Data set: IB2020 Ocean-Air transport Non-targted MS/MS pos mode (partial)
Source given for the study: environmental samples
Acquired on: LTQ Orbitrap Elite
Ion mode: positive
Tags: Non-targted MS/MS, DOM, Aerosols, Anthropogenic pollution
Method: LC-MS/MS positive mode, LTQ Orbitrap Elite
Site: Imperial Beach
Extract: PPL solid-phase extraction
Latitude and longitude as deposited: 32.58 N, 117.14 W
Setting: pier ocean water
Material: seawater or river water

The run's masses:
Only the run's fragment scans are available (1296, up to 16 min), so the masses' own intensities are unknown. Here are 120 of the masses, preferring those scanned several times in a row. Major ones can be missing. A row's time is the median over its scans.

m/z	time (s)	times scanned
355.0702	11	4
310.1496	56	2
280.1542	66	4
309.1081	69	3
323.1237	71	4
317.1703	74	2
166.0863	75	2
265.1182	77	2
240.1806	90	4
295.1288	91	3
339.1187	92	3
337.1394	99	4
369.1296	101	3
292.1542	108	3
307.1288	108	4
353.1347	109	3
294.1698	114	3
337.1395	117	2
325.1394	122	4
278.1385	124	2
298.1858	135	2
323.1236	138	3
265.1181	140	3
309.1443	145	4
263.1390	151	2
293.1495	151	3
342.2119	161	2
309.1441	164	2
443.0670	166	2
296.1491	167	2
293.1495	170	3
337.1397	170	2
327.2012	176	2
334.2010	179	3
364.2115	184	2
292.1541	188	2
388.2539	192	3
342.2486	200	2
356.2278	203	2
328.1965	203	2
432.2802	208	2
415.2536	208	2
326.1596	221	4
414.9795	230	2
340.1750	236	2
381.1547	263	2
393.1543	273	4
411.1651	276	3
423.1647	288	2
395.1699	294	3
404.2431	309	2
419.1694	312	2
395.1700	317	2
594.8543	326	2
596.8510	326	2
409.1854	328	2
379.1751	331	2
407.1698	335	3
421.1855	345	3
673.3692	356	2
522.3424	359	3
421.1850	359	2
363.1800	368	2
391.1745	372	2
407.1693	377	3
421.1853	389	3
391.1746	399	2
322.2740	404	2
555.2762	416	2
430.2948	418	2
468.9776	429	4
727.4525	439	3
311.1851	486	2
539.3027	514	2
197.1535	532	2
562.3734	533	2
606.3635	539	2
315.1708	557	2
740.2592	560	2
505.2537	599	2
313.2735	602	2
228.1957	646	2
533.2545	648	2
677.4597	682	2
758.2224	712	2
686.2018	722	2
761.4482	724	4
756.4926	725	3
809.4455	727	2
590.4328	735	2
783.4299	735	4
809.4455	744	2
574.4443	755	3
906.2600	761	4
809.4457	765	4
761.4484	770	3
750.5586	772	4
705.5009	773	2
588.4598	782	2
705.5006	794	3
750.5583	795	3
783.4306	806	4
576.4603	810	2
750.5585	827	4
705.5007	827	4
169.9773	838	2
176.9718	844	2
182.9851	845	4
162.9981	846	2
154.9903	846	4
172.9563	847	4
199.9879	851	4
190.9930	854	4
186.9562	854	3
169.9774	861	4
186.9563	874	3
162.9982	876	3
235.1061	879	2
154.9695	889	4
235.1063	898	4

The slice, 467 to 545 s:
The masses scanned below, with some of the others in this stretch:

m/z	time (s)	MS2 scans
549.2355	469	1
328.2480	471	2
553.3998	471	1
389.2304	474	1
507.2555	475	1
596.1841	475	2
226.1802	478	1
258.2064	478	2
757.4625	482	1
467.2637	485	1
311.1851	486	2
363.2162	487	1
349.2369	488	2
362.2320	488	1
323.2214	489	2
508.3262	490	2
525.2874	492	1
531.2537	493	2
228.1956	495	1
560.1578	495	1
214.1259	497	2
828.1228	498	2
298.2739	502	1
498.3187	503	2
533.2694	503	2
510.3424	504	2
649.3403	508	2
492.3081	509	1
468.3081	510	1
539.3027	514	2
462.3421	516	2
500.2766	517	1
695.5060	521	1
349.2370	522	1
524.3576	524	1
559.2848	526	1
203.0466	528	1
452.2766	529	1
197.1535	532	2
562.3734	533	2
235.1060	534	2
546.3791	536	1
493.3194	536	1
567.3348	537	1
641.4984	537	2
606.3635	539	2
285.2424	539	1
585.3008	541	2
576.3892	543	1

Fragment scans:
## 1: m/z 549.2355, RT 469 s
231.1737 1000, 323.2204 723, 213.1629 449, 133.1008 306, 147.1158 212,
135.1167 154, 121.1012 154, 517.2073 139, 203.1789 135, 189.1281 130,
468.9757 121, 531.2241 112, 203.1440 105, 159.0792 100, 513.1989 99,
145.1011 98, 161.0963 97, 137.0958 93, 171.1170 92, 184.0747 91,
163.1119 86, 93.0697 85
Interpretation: A weak lead: SQMG 16:4, C25H40O11S, [M+H]+. (p = 0.63).
Peaks:
- 93.0697 = C7H9+
- 121.1012 = C9H13+
- 133.1008 = C10H13+
- 135.1167 = C10H15+
- 137.0958 = C9H13O+
- 145.1011 = C11H13+
- 147.1158 = C11H15+
- 159.0792 = C11H11O+
- 161.0963 = C11H13O+
- 163.1119 = C11H15O+
- 171.1170 = C13H15+
- 203.1789 = C15H23+
- 213.1629 = C16H21+
- 231.1737 = C16H23O+
- 323.2204 = C19H31O4+
- 517.2073 = C24H37O10S+
- 531.2241 = C25H39O10S+

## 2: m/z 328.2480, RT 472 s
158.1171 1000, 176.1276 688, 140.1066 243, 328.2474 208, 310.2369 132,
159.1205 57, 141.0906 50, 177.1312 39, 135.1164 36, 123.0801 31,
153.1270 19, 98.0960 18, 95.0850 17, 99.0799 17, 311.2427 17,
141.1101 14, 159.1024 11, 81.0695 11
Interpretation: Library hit: CC(C)CC1NC(=O)CCCCCCCC(C)OC(=O)CC1O; C18H33NO4; [M+H]+.
Peaks:
- 123.0801 = C8H11O+
- 135.1164 = C10H15+
- 140.1066 = C8H14NO+
- 158.1171 = C8H16NO2+
- 176.1276 = C8H18NO3+
- 310.2369 = C18H32NO3+
- 328.2474 = C18H34NO4+ precursor

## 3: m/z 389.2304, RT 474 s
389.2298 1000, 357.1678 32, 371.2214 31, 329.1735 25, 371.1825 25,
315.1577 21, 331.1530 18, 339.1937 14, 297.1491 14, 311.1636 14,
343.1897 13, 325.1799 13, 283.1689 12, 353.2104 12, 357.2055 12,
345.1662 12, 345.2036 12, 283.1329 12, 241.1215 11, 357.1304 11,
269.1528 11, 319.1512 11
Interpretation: Unknown.

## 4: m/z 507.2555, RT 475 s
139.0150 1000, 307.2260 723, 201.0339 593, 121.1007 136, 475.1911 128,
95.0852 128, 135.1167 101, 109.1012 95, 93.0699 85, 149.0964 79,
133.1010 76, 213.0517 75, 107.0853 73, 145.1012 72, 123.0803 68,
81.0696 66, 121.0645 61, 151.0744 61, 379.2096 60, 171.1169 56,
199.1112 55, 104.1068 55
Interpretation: Fragments with one fitting formula: 135.1167 C10H15+, 133.1010 C10H13+, 123.0803 C8H11O+, 121.1007 C9H13+, 121.0645 C8H9O+, 109.1012 C8H13+, 107.0853 C8H11+, 104.1068 C5H14NO+, 95.0852 C7H11+, 93.0699 C7H9+, 81.0696 C6H9+.

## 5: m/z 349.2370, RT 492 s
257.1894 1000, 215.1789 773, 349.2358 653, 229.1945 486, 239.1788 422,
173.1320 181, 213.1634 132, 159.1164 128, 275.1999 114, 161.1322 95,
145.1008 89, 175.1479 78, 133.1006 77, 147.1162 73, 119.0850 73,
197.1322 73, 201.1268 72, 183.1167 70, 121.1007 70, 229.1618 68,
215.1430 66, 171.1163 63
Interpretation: Composition C21H33O4+; not identified further. (p = 1.00).
Peaks:
- 119.0850 = C9H11+
- 121.1007 = C9H13+
- 133.1006 = C10H13+
- 145.1008 = C11H13+
- 147.1162 = C11H15+
- 159.1164 = C12H15+
- 161.1322 = C12H17+
- 171.1163 = C13H15+
- 173.1320 = C13H17+
- 175.1479 = C13H19+
- 183.1167 = C14H15+
- 201.1268 = C14H17O+
- 213.1634 = C16H21+
- 215.1430 = C15H19O+
- 215.1789 = C16H23+
- 229.1945 = C17H25+
- 239.1788 = C18H23+
- 257.1894 = C18H25O+
- 275.1999 = C18H27O2+
- 349.2358 = C21H33O4+ precursor

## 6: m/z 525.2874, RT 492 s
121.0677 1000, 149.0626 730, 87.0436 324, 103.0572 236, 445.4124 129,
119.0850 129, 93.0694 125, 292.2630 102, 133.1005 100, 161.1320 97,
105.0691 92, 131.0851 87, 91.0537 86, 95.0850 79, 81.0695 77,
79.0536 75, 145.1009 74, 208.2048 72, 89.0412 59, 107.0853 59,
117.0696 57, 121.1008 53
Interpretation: Formula candidates: C28H45O7S+, score 0.73. If right, neutral C28H44O7S, [M+H]+. Under C28H45O7S+: peaks explained: 161.1320 C12H17+, 149.0626 C6H13O2S+, 145.1009 C11H13+, 133.1005 C10H13+, 131.0851 C10H11+, 121.1008 C9H13+, 121.0677 C5H13OS+, 119.0850 C9H11+, 117.0696 C9H9+, 107.0853 C8H11+, 105.0691 C8H9+, 103.0572 C5H11S+, 95.0850 C7H11+, 93.0694 C7H9+, 91.0537 C7H7+, 89.0412 C4H9S+, 87.0436 C4H7O2+, 81.0695 C6H9+, 79.0536 C6H7+.

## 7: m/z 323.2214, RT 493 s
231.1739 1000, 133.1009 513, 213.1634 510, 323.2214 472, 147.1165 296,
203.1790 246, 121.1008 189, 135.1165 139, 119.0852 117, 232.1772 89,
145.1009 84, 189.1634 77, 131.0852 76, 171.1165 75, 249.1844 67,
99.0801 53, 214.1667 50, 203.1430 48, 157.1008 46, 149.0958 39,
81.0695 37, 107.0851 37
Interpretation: Composition C19H31O4+; not identified further. (p = 1.00).
Peaks:
- 99.0801 = C6H11O+
- 119.0852 = C9H11+
- 121.1008 = C9H13+
- 131.0852 = C10H11+
- 133.1009 = C10H13+
- 135.1165 = C10H15+
- 145.1009 = C11H13+
- 147.1165 = C11H15+
- 157.1008 = C12H13+
- 171.1165 = C13H15+
- 189.1634 = C14H21+
- 203.1430 = C14H19O+
- 203.1790 = C15H23+
- 213.1634 = C16H21+
- 231.1739 = C16H23O+
- 249.1844 = C16H25O2+
- 323.2214 = C19H31O4+ precursor

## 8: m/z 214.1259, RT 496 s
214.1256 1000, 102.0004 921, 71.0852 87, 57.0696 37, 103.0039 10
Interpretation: Best structure, with high confidence: Octhilinone, CCCCCCCCn1sccc1=O (C11H19NOS, [M+H]+). (p = 0.97).
Structure candidates for C11H19NOS [M+H]+, most likely first:
- Octhilinone, CCCCCCCCn1sccc1=O (0.97)
- other (0.03)
Peaks:
- 57.0696 = C4H9+ (*CCCC)
- 71.0852 = C5H11+ (*CCCCC)
- 102.0004 = C3H4NOS+
- 214.1256 = C11H20NOS+ precursor

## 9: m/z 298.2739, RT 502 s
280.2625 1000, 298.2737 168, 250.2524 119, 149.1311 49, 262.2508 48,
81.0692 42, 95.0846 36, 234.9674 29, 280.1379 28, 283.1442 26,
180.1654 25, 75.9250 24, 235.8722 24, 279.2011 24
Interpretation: A weak lead: SPB 18:2;O2, C18H35NO2, [M+H]+. (p = 0.64).
Peaks:
- 81.0692 = C6H9+
- 149.1311 = C11H17+
- 250.2524 = C17H32N+
- 280.2625 = C18H34NO+
- 298.2737 = C18H36NO2+ precursor

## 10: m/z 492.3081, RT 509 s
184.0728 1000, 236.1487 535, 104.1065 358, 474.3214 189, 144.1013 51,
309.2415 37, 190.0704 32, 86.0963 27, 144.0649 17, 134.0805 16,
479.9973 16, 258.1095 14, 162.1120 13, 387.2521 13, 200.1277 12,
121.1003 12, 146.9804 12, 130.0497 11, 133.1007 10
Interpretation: [M+H]+ of LPC 16:2, C24H46NO7P (rule-based lipid annotation). The chain is known only by its carbons and double bonds.
Peaks:
- 104.1065 = C5H14NO+
- 144.1013 = C7H14NO2+
- 184.0728 = C5H15NO4P+

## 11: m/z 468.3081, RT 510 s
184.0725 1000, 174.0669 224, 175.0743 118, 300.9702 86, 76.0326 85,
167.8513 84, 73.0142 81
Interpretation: Composition C22H47NO7P+; not identified further. (p = 1.00). Class: Glycerophospholipids.
Peaks:
- 175.0743 = C11H11O2+
- 184.0725 = C5H15NO4P+

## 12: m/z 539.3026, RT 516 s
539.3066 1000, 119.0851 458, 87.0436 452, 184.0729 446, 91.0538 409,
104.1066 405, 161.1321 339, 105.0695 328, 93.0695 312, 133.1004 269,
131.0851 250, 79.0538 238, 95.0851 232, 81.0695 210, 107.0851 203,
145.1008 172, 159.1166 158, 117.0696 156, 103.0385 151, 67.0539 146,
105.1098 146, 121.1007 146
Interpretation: Fragments with one fitting formula: 161.1321 C12H17+, 159.1166 C12H15+, 145.1008 C11H13+, 133.1004 C10H13+, 131.0851 C10H11+, 121.1007 C9H13+, 119.0851 C9H11+, 117.0696 C9H9+, 107.0851 C8H11+, 105.0695 C8H9+, 104.1066 C5H14NO+, 103.0385 C4H7O3+, 95.0851 C7H11+, 93.0695 C7H9+, 91.0538 C7H7+, 87.0436 C4H7O2+, 81.0695 C6H9+, 79.0538 C6H7+, 67.0539 C5H7+. Commonly read as 104.1066 (choline), 91.0538 (benzyl or tropylium), though other structures fit.

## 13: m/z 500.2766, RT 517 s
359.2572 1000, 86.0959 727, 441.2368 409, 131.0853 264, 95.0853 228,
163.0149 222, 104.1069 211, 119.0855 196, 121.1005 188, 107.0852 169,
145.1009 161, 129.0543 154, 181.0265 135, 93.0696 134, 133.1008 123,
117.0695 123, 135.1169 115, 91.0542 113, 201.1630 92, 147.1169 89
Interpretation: Lipid: LPE 20:5 (C25H42NO7P, [M+H]+). Double-bond position and branching are not determined.
Peaks:
- 91.0542 = C7H7+
- 93.0696 = C7H9+
- 95.0853 = C7H11+
- 107.0852 = C8H11+
- 117.0695 = C9H9+
- 119.0855 = C9H11+
- 121.1005 = C9H13+
- 129.0543 = C6H9O3+
- 131.0853 = C10H11+
- 133.1008 = C10H13+
- 135.1169 = C10H15+
- 145.1009 = C11H13+
- 147.1169 = C11H15+
- 163.0149 = C5H8O4P+
- 201.1630 = C15H21+
- 359.2572 = C23H35O3+
- 441.2368 = C23H38O6P+

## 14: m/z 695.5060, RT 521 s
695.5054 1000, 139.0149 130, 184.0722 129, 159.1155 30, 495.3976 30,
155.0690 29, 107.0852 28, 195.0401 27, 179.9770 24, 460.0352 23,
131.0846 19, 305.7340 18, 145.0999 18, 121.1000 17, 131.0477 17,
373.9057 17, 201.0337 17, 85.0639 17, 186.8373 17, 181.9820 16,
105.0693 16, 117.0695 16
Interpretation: Fragments with one fitting formula: 131.0846 C10H11+, 117.0695 C9H9+, 107.0852 C8H11+, 105.0693 C8H9+.

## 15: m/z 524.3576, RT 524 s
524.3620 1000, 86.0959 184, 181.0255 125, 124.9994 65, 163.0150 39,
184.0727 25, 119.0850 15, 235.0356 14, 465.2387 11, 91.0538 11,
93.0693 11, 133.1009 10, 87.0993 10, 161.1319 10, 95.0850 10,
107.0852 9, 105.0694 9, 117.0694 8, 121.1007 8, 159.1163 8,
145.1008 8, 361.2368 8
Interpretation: Fragments with one fitting formula: 161.1319 C12H17+, 133.1009 C10H13+, 119.0850 C9H11+, 107.0852 C8H11+, 95.0850 C7H11+, 93.0693 C7H9+, 91.0538 C7H7+, 86.0959 C5H12N+.

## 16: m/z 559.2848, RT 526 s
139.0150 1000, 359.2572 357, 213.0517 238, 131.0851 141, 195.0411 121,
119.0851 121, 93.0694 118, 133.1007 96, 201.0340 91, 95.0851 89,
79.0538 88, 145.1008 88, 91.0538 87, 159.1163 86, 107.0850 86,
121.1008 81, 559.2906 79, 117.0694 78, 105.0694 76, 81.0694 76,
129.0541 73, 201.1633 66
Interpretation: Best ion formula, uncertain: C28H48O7PS+. (p = 0.85).
Peaks:
- 79.0538 = C6H7+
- 81.0694 = C6H9+
- 91.0538 = C7H7+
- 93.0694 = C7H9+
- 95.0851 = C7H11+
- 105.0694 = C8H9+
- 107.0850 = C8H11+
- 117.0694 = C9H9+
- 119.0851 = C9H11+
- 121.1008 = C9H13+
- 129.0541 = C6H9O3+
- 131.0851 = C10H11+
- 133.1007 = C10H13+
- 139.0150 = C3H8O4P+
- 145.1008 = C11H13+
- 159.1163 = C12H15+
- 195.0411 = C6H12O5P+
- 201.0340 = C5H14O4PS+
- 201.1633 = C15H21+
- 213.0517 = C6H14O6P+
- 359.2572 = C23H35O3+

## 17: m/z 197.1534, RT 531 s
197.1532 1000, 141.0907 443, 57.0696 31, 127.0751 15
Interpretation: Likely formula C12H20O2 ([M+H]+, ion C12H21O2+). (p = 0.96).
Structure candidates for C12H20O2 [M+H]+, most likely first:
- 2-tert-butyl-5,5-dimethylcyclohexane-1,3-dione, CC1(C)CC(=O)C(C(C)(C)C)C(=O)C1 (0.12)
- other (0.88)
Peaks:
- 57.0696 = C4H9+
- 141.0907 = C8H13O2+
- 197.1532 = C12H21O2+ precursor

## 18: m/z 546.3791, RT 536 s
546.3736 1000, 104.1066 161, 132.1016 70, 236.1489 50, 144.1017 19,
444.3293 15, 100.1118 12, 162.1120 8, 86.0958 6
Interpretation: lyso-DGTS or lyso-DGTA betaine lipid; LDGTS 22:6; C32H51NO6; [M+H]+. Double-bond position and branching are not determined.
Peaks:
- 100.1118 = C6H14N+
- 132.1016 = C6H14NO2+
- 144.1017 = C7H14NO2+
- 162.1120 = C7H16NO3+
- 236.1489 = C10H22NO5+
- 444.3293 = C24H46NO6+
- 546.3736 = C32H52NO6+ precursor

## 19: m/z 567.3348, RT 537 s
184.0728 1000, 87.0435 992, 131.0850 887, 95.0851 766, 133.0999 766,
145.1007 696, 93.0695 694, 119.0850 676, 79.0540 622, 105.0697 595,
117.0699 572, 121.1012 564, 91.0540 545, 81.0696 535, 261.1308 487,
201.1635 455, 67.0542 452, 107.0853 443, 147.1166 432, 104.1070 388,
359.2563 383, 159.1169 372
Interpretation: Fragments with one fitting formula: 147.1166 C11H15+, 145.1007 C11H13+, 131.0850 C10H11+, 119.0850 C9H11+, 117.0699 C9H9+, 107.0853 C8H11+, 105.0697 C8H9+, 104.1070 C5H14NO+, 95.0851 C7H11+, 93.0695 C7H9+, 91.0540 C7H7+, 87.0435 C4H7O2+, 81.0696 C6H9+, 79.0540 C6H7+, 67.0542 C5H7+. Commonly read as 104.1070 (choline), 91.0540 (benzyl or tropylium), though other structures fit.

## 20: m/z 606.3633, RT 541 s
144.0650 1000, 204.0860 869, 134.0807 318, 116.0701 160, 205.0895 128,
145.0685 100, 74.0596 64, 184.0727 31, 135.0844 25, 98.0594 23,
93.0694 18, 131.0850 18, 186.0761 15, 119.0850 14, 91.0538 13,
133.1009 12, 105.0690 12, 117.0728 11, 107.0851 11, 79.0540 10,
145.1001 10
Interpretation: Fragments with one fitting formula: 144.0650 C6H10NO3+, 134.0807 C5H12NO3+, 116.0701 C5H10NO2+, 74.0596 C3H8NO+.

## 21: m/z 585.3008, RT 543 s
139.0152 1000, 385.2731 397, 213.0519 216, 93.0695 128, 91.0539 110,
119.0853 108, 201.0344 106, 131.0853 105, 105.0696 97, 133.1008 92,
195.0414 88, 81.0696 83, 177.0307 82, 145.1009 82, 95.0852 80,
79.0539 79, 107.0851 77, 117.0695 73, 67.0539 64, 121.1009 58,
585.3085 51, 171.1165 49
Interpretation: Fragments with one fitting formula: 145.1009 C11H13+, 133.1008 C10H13+, 131.0853 C10H11+, 121.1009 C9H13+, 119.0853 C9H11+, 117.0695 C9H9+, 107.0851 C8H11+, 105.0696 C8H9+, 95.0852 C7H11+, 93.0695 C7H9+, 91.0539 C7H7+, 81.0696 C6H9+, 79.0539 C6H7+, 67.0539 C5H7+.

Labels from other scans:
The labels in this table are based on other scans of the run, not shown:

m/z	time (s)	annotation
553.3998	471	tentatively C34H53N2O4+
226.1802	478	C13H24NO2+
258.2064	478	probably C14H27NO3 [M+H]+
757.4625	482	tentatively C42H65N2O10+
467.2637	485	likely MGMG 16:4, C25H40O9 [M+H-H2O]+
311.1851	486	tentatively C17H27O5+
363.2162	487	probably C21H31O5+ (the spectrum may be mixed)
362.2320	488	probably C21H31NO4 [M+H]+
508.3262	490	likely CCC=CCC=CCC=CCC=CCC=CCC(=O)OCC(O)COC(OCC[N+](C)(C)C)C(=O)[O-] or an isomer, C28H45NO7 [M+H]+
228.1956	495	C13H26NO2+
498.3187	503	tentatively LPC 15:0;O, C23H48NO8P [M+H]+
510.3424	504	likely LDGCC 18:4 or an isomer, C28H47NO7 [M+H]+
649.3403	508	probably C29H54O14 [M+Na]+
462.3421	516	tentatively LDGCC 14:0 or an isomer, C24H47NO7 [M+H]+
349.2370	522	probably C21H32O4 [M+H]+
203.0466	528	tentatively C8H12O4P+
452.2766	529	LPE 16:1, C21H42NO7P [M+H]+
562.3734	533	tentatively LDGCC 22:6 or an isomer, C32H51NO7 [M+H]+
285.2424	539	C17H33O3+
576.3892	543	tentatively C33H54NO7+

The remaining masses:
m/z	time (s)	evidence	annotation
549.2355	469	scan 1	tentatively SQMG 16:4, C25H40O11S [M+H]+
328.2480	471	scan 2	putatively CC(C)CC1NC(=O)CCCCCCCC(C)OC(=O)CC1O, C18H33NO4 [M+H]+
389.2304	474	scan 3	no label
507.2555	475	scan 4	no label
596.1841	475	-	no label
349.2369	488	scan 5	C21H33O4+
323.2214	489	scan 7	C19H31O4+
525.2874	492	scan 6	no label
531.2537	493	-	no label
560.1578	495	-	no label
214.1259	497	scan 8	Octhilinone, C11H19NOS [M+H]+, usually a lab contaminant
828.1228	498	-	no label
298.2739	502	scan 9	tentatively SPB 18:2;O2, C18H35NO2 [M+H]+
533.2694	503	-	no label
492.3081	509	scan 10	LPC 16:2, C24H46NO7P [M+H]+
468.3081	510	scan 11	C22H47NO7P+
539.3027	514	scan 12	no label
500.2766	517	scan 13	LPE 20:5, C25H42NO7P [M+H]+
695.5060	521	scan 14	no label
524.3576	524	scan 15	no label
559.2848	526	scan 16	tentatively C28H48O7PS+
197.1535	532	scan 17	probably C12H20O2 [M+H]+
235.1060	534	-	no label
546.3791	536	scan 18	LDGTS 22:6, C32H51NO6 [M+H]+
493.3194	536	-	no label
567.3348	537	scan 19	no label
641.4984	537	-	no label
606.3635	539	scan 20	no label
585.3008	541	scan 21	no label